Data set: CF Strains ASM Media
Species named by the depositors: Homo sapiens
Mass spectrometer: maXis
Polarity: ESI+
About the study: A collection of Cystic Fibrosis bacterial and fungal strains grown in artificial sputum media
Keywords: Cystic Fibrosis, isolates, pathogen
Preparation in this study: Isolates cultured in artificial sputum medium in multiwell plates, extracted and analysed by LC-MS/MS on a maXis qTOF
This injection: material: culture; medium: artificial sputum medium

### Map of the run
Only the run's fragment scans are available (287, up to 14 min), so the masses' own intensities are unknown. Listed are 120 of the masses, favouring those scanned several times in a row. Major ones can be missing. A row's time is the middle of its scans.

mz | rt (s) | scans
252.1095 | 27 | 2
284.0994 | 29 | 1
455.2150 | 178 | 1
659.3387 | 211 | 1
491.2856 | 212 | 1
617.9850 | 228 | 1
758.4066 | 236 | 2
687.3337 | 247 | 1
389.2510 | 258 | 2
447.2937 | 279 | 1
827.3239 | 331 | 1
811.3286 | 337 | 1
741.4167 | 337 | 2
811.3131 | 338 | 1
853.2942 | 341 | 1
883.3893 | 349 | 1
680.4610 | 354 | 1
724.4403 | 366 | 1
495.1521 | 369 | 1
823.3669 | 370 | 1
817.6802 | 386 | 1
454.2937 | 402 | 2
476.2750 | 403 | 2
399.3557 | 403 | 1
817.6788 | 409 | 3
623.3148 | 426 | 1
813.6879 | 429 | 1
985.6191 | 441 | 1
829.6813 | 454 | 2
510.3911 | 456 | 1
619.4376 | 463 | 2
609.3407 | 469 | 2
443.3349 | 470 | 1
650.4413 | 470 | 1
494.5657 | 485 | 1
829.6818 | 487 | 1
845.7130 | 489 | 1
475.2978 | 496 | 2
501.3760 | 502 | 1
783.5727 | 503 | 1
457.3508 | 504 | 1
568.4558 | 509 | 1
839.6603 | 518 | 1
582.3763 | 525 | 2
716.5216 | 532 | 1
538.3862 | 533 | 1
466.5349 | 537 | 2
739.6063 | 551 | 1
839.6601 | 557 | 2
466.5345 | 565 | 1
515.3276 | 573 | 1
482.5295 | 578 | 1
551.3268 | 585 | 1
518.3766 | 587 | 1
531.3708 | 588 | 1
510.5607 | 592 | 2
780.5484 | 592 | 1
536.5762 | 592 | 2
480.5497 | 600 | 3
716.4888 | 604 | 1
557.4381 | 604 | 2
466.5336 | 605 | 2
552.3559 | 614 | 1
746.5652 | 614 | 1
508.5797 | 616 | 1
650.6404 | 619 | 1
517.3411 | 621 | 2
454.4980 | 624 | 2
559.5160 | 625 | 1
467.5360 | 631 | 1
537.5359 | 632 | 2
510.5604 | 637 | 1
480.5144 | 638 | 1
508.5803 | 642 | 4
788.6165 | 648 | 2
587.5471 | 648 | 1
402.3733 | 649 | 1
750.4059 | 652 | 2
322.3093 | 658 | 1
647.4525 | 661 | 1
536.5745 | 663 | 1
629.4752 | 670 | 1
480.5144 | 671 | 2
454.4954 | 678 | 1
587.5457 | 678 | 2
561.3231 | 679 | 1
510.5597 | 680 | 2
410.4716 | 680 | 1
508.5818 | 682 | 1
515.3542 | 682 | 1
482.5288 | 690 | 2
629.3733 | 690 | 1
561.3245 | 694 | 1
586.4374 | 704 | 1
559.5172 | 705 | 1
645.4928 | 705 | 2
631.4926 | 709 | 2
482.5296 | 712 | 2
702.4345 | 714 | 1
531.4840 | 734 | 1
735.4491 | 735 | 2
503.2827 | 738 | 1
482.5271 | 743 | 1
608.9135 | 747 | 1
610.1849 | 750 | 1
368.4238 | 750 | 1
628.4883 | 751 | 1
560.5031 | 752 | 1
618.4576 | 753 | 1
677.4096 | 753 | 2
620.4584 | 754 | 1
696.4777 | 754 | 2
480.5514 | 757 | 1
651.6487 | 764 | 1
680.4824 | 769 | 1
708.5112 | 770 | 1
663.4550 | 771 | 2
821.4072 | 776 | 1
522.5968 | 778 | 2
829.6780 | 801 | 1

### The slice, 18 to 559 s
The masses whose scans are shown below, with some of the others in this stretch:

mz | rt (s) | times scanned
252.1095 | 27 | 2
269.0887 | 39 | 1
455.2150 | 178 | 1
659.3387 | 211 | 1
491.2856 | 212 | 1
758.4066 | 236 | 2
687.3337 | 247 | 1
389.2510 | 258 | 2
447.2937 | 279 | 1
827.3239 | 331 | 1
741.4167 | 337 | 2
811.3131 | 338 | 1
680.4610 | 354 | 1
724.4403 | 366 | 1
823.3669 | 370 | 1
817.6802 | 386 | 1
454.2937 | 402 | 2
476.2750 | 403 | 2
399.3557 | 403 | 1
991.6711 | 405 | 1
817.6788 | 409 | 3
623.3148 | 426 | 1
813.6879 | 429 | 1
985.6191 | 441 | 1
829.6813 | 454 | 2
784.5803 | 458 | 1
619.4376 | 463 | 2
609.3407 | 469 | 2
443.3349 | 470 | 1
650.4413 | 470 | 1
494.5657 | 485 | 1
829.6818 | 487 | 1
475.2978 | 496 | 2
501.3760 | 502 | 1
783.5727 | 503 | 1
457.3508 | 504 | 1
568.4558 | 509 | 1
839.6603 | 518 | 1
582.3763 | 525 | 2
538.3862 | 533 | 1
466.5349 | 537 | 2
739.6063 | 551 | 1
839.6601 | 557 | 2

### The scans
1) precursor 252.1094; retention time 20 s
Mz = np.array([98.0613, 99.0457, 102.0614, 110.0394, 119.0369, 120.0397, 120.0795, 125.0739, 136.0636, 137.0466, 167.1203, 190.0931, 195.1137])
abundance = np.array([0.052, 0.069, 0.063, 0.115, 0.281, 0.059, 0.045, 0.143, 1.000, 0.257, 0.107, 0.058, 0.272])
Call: Tentatively Deoxyadenosine, Nc1ncnc2c1ncn2C1CC(O)C(CO)O1 or a related isomer (C10H13N5O3, [M+H]+).
Peaks: 137.0466 = C5H5N4O+; 120.0795 = C8H10N+; 98.0613 = C5H8NO+
Structure candidates for C10H13N5O3 [M+H]+, most likely first: Deoxyadenosine, Nc1ncnc2c1ncn2C1CC(O)C(CO)O1 (0.40); 5'-deoxyadenosine, CC1OC(n2cnc3c(N)ncnc32)C(O)C1O (0.06); cordycepin, Nc1ncnc2c1ncn2C1OC(CO)CC1O (0.05); other (0.49)

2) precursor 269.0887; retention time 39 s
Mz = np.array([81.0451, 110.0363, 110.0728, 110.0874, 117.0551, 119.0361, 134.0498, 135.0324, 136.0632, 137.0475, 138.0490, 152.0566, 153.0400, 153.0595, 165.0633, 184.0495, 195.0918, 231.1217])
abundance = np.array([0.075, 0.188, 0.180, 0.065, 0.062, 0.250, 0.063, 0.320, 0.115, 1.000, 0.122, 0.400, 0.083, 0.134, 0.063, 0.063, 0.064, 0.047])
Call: Tentatively Inosine, O=c1nc[nH]c2c1ncn2C1OC(CO)C(O)C1O or a related isomer (C10H12N4O5, [M+H]+).
Peaks: 153.0400 = C5H5N4O2+; 152.0566 = C4H10NO5+; 119.0361 = C5H3N4+; 117.0551 = C5H9O3+; 81.0451 = C4H5N2+
Structure candidates for C10H12N4O5 [M+H]+, most likely first: Inosine, O=c1nc[nH]c2c1ncn2C1OC(CO)C(O)C1O (0.37); Allopurinol riboside, OCC1OC(n2ncc3c(O)ncnc32)C(O)C1O (0.23); other (0.40)

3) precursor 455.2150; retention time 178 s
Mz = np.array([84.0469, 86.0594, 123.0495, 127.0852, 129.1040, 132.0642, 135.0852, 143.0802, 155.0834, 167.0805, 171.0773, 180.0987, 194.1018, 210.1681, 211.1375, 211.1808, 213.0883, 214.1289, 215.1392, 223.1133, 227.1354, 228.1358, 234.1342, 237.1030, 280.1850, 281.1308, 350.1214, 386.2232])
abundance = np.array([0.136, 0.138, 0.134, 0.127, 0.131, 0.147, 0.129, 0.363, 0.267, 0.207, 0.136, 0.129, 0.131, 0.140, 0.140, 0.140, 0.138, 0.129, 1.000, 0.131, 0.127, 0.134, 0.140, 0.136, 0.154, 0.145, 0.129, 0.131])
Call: By mass alone: 132.0642 C5H10NO3+, 86.0594 C4H8NO+.

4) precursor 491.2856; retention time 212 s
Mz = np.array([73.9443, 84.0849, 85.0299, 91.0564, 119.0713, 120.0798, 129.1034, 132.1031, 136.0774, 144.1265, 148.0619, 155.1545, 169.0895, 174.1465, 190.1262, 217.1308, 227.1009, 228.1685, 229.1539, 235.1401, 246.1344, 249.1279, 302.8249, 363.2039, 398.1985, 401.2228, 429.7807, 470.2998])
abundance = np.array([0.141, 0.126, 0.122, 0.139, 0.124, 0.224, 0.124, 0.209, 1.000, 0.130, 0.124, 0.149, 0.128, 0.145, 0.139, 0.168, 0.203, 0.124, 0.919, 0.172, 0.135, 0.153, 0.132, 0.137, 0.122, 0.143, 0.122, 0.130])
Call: Ion formula probably C25H39N4O6+.
Peaks: 398.1985 = C23H28NO5+; 249.1279 = C18H17O+; 246.1344 = C11H20NO5+; 235.1401 = C8H19N4O4+; 229.1539 = C11H21N2O3+; 227.1009 = C10H15N2O4+; 155.1545 = C9H19N2+; 132.1031 = C6H14NO2+; 129.1034 = C6H13N2O+; 120.0798 = C8H10N+; 119.0713 = C5H11O3+
Structure candidates for C25H38N4O6 [M+H]+, most likely first: tyrosyl-l-valyl-l-prolyl-l-leucine, CC(C)CC(NC(=O)C1CCCN1C(=O)C(NC(=O)C(N)Cc1ccc(O)cc1)C(C)C)C(=O)O (0.26); other (0.74)

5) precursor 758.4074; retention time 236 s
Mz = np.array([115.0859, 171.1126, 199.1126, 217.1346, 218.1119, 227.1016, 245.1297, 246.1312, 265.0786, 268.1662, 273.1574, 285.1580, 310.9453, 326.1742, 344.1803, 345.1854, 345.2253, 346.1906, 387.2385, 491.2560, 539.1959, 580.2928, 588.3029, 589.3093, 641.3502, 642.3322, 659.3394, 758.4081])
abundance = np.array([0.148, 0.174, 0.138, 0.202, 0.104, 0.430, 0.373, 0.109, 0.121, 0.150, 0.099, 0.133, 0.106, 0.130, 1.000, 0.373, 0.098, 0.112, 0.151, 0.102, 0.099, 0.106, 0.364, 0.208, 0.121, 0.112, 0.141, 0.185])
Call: Likely formula C37H55N7O10 ([M+H]+, ion C37H56N7O10+). This scan alone may not settle the call.
Peaks: 758.4081 = C37H56N7O10+ precursor; 659.3394 = C32H47N6O9+ (loss of C5H9NO); 589.3093 = C31H45N2O9+; 268.1662 = C13H22N3O3+; 265.0786 = C7H13N4O7+; 245.1297 = C14H17N2O2+; 227.1016 = C10H15N2O4+; 217.1346 = C13H17N2O+; 199.1126 = C14H15O+; 171.1126 = C8H15N2O2+; 115.0859 = C5H11N2O+
Structure candidates for C37H55N7O10 [M+H]+, most likely first: CC(NC(=O)C(N)C(C)C)C(=O)N1CCCC1C(=O)NC(Cc1ccccc1)C(=O)N1CCCC1C(=O)NC(CCC(=O)O)C(=O)NC(C(=O)O)C(C)C (in silico) (0.18); other (0.82)

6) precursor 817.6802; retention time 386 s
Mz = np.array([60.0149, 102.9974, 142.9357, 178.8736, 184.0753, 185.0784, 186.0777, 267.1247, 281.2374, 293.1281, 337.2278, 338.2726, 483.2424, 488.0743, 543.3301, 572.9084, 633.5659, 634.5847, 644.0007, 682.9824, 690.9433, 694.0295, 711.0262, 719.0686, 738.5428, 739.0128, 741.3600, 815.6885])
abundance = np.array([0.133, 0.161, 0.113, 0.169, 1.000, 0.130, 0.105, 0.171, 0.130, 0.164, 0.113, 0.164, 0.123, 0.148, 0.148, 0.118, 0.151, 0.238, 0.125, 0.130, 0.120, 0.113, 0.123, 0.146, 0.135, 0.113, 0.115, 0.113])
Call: A weak lead: PC O-38:2, C46H90NO7P, [M+NH4]+. Much of the strong signal is not assigned to this ion.

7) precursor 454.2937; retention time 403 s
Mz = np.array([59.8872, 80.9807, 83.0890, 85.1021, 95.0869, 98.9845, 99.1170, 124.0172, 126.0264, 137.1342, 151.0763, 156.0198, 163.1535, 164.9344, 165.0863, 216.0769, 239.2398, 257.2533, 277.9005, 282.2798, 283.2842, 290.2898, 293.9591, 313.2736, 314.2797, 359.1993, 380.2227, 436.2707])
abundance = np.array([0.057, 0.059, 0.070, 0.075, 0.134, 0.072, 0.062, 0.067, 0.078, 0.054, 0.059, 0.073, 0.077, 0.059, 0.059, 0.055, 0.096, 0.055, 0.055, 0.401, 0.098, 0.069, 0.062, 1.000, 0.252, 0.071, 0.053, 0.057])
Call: [M+H]+ of LPE 16:0, C21H44NO7P (rule-based lipid annotation). The spectrum gives chain length, not branching or attachment site.
Peaks: 380.2227 = C17H35NO6P+ (loss of C4H10O); 359.1993 = C18H32O5P+; 313.2736 = C19H37O3+; 282.2798 = C18H36NO+; 216.0769 = C9H15NO3P+; 151.0763 = C9H11O2+; 99.1170 = C7H15+; 98.9845 = H4O4P+; 95.0869 = C7H11+; 85.1021 = C6H13+

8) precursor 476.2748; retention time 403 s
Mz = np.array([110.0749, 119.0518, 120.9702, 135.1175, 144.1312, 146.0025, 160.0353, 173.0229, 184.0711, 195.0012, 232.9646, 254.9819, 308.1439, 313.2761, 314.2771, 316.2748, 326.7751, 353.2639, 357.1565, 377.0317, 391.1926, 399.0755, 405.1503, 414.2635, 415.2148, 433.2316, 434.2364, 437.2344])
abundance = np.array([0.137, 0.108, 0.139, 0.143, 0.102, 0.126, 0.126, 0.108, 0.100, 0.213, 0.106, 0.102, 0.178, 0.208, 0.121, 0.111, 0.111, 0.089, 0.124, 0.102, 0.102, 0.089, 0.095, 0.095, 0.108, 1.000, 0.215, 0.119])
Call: Elutes with scan 7, and the two masses fit one molecule, C21H44NO7P, as [M+H]+ there and [M+Na]+ here. Probably LPE 16:0, C21H44NO7P, as [M+Na]+.

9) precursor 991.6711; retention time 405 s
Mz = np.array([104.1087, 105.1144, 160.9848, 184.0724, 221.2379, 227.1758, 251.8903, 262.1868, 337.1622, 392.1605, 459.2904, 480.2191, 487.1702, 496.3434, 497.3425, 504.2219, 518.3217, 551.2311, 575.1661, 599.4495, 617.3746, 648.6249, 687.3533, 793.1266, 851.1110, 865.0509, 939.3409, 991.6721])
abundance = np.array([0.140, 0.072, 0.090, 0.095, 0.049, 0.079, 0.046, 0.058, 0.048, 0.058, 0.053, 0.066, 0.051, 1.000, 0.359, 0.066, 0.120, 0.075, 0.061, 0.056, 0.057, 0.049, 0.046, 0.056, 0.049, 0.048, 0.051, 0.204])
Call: A weak lead: LPC 16:0, C24H50NO7P, [2M+H]+. Another ion of the same compound would help confirm this.
Peaks: 991.6721 = C48H101N2O14P2+ precursor; 227.1758 = C12H23N2O2+; 184.0724 = C5H15NO4P+; 160.9848 = CH6O7P+

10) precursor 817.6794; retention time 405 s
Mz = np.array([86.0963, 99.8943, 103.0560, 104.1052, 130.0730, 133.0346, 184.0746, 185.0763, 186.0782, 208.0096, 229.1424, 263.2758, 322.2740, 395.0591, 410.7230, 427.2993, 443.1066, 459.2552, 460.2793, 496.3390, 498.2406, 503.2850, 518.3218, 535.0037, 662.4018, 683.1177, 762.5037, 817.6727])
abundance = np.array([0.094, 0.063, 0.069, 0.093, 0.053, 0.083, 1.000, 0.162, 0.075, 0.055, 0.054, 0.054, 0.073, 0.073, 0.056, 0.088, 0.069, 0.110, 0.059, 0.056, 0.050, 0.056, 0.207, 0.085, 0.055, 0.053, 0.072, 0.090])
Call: Ion formula probably C46H94N2O7P+.
Peaks: 817.6727 = C46H94N2O7P+ precursor; 496.3390 = C24H51NO7P+; 322.2740 = C20H36NO2+; 229.1424 = C12H21O4+; 86.0963 = C5H12N+

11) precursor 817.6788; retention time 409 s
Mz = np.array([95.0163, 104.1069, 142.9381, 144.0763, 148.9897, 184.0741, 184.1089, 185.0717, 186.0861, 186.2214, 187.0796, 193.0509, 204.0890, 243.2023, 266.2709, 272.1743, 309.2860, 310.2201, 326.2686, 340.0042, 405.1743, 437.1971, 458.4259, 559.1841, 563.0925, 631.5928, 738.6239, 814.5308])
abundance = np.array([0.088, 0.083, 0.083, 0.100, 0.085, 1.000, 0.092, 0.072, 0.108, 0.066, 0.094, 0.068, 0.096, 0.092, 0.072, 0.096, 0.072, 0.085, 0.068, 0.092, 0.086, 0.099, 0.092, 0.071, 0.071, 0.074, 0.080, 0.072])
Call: Probably PC O-38:2, C46H90NO7P, as [M+NH4]+.
Peaks: 326.2686 = C19H36NO3+; 193.0509 = C10H9O4+; 186.2214 = C12H28N+; 184.1089 = C6H19NO3P+; 184.0741 = C5H15NO4P+; 104.1069 = C5H14NO+

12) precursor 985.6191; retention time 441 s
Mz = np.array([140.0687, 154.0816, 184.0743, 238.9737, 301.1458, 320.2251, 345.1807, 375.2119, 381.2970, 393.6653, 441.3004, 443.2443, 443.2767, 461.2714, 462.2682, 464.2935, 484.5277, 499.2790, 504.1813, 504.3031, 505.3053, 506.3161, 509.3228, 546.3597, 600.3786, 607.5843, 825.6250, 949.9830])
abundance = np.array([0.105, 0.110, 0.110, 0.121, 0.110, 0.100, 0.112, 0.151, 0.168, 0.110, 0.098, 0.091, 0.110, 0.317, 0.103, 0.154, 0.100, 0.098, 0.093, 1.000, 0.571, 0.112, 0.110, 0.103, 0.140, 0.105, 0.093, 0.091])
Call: A weak lead: LPE 18:0, C23H48NO7P, [2M+Na]+. Another ion of the same compound would help confirm this.
Peaks: 140.0687 = C5H11NNaO2+

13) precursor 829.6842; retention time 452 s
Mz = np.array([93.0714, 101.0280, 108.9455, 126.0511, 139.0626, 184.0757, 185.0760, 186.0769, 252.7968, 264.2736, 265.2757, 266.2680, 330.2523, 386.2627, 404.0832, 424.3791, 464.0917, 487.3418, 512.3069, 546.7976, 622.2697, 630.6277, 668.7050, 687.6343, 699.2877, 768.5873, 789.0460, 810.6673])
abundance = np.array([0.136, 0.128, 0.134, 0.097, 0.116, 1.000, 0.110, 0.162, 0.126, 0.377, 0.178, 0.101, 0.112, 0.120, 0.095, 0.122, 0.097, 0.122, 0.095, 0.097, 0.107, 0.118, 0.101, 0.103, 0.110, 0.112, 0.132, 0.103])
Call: Ion formula probably C47H94N2O7P+.
Peaks: 424.3791 = C26H50NO3+; 186.0769 = C8H12NO4+; 184.0757 = C12H10NO+

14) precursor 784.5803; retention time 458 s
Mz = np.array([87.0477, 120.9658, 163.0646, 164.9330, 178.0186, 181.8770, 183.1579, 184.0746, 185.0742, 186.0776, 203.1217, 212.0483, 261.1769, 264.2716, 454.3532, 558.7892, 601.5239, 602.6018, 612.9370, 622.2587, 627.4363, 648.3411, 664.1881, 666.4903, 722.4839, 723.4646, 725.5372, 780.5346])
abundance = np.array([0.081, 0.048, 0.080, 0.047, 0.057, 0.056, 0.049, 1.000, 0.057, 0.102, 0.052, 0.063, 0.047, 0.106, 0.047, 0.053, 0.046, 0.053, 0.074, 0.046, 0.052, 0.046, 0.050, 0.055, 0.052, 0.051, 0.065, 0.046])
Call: Probably PC 36:3, C44H82NO8P, as [M+H]+.
Peaks: 627.4363 = C35H64O7P+; 454.3532 = C26H48NO5+

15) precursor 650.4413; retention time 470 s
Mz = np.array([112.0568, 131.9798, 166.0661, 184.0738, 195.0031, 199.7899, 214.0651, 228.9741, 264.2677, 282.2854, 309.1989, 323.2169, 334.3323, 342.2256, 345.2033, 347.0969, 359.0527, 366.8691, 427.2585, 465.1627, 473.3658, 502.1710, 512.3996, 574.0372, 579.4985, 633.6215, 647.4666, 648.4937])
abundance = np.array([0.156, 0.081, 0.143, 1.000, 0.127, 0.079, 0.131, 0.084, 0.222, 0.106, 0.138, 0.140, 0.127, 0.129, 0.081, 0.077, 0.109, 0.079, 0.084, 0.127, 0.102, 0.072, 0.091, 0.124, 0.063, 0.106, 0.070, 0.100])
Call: Probably PC 25:1;O, C33H64NO9P, as [M+H]+.
Peaks: 473.3658 = C30H49O4+; 342.2256 = C18H32NO5+; 264.2677 = C18H34N+; 228.9741 = C4H6O9P+; 184.0738 = C5H15NO4P+; 166.0661 = C12H8N+

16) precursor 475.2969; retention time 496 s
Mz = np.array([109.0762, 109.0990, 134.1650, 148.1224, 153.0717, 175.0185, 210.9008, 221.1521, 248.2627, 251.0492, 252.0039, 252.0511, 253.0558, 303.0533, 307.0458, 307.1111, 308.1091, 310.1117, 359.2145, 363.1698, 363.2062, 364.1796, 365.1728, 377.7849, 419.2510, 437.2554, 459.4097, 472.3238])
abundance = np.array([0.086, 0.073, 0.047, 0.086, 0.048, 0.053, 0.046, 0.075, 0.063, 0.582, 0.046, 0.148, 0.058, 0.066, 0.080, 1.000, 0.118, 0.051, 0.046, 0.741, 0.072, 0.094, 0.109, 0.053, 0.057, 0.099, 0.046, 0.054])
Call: [M+H]+ of C28H43O4P; best candidate, uncertain: bis(2,4-ditert-butylphenyl) hydrogen phosphate, CC(C)(C)c1ccc(OP(=O)(O)Oc2ccc(C(C)(C)C)cc2C(C)(C)C)c(C(C)(C)C)c1.
Peaks: 363.2062 = C21H32O3P+; 363.1698 = C20H28O4P+; 307.1111 = C16H20O4P+
Structure candidates for C28H43O4P [M+H]+, most likely first: bis(2,4-ditert-butylphenyl) hydrogen phosphate, CC(C)(C)c1ccc(OP(=O)(O)Oc2ccc(C(C)(C)C)cc2C(C)(C)C)c(C(C)(C)C)c1 (0.66); other (0.34)

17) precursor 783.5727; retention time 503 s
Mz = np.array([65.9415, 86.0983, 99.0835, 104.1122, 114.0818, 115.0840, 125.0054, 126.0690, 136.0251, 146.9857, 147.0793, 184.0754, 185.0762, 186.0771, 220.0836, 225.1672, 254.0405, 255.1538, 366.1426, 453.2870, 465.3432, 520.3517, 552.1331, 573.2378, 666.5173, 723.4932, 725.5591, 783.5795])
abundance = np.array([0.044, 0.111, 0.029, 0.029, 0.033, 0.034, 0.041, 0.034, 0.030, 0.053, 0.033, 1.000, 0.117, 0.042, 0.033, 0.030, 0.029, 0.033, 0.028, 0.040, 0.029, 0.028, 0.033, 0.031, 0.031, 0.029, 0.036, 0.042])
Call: A weak lead: PC 36:4, C44H80NO8P, [M+H]+. The selected precursor is its M+1 isotope peak.

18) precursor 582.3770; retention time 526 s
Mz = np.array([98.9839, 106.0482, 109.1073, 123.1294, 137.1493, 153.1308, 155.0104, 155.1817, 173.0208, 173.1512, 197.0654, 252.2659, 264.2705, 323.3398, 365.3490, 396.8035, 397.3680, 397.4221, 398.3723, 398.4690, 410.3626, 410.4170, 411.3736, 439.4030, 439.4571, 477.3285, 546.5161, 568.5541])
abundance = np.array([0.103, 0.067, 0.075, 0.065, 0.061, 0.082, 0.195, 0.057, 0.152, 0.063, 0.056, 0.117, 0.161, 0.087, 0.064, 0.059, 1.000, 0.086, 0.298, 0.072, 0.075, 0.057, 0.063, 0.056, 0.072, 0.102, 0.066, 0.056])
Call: Probably LPS 22:0, C28H56NO9P, as [M+H]+.
Peaks: 410.3626 = C25H48NO3+; 397.3680 = C25H49O3+; 264.2705 = C18H34N+; 173.0208 = C3H10O6P+; 155.0104 = C3H8O5P+; 98.9839 = H4O4P+

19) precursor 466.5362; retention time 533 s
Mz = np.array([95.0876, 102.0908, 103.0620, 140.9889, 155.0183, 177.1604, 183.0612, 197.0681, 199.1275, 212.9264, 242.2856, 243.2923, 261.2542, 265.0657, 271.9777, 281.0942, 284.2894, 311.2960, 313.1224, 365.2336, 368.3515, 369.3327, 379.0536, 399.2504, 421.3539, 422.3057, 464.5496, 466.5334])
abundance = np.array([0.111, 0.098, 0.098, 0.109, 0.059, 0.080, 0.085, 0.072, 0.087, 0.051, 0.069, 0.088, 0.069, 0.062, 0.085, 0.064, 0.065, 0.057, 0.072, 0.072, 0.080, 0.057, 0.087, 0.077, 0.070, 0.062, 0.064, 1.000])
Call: Ion formula probably C32H68N+. This scan alone may not settle the call.

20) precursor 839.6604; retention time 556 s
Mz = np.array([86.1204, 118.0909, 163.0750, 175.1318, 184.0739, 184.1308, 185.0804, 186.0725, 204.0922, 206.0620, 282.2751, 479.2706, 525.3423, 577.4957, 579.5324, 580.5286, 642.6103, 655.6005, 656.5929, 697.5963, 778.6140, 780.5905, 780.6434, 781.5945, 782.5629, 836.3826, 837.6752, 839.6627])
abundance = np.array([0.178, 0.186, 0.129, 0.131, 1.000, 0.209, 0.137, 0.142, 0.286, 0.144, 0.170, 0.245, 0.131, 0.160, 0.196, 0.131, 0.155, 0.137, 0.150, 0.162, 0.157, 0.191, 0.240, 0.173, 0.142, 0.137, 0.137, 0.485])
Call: Ion formula probably C48H92N2O7P+. This scan alone may not settle the call.
Peaks: 839.6627 = C48H92N2O7P+ precursor; 780.5905 = C45H83NO7P+ (loss of C3H9N); 778.6140 = C46H85NO6P+ (loss of C2H7NO); 580.5286 = C36H70NO4+; 579.5324 = C37H71O4+; 525.3423 = C28H50N2O5P+; 185.0804 = C9H13O4+; 184.0739 = C5H15NO4P+; 175.1318 = C9H19O3+; 163.0750 = C10H11O2+

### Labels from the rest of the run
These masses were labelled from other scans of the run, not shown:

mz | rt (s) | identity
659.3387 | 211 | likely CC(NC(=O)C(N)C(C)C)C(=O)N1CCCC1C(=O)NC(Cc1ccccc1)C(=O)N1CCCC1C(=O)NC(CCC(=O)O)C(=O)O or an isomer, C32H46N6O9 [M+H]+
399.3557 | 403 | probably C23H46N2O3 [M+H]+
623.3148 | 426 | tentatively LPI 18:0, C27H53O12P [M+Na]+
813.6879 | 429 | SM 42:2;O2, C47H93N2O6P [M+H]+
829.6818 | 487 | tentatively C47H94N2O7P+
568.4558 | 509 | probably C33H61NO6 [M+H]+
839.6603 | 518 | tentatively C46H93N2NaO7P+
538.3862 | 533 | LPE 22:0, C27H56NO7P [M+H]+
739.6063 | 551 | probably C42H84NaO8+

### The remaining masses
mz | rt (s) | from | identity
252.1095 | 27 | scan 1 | tentatively Deoxyadenosine or an isomer, C10H13N5O3 [M+H]+
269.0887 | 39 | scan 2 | tentatively Inosine or an isomer, C10H12N4O5 [M+H]+
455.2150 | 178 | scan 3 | unassigned
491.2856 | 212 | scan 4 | tentatively C25H39N4O6+
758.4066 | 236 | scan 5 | probably C37H55N7O10 [M+H]+
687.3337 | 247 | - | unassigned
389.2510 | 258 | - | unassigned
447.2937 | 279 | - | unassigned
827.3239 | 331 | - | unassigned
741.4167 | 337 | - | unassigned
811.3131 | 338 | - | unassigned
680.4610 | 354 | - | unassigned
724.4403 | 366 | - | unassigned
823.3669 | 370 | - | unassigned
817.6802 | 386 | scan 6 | tentatively PC O-38:2, C46H90NO7P [M+NH4]+ (the spectrum may be mixed)
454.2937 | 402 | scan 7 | LPE 16:0, C21H44NO7P [M+H]+
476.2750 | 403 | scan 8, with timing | probably [M+Na]+ of the molecule that gives 454.2937 (LPE 16:0)
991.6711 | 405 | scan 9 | tentatively LPC 16:0, C24H50NO7P [2M+H]+
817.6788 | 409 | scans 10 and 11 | likely PC O-38:2, C46H90NO7P [M+NH4]+
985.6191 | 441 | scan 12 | tentatively LPE 18:0, C23H48NO7P [2M+Na]+
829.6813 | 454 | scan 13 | tentatively C47H94N2O7P+
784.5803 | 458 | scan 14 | likely PC 36:3, C44H82NO8P [M+H]+
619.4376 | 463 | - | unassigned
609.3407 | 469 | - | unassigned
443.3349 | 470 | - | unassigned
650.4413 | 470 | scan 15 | likely PC 25:1;O, C33H64NO9P [M+H]+
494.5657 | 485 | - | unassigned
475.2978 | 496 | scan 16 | tentatively bis(2,4-ditert-butylphenyl) hydrogen phosphate, C28H43O4P [M+H]+, usually a lab contaminant
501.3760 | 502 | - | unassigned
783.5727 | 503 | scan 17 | perhaps an isotope peak of C44H81NO8P+
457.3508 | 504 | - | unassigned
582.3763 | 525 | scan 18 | likely LPS 22:0, C28H56NO9P [M+H]+
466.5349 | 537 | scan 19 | tentatively C32H68N+
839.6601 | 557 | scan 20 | tentatively C48H92N2O7P+

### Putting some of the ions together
- At 402 s, 2 masses probably come from one molecule, LPE 16:0 (C21H44NO7P): 454.2937 [M+H]+ and 476.2750 [M+Na]+.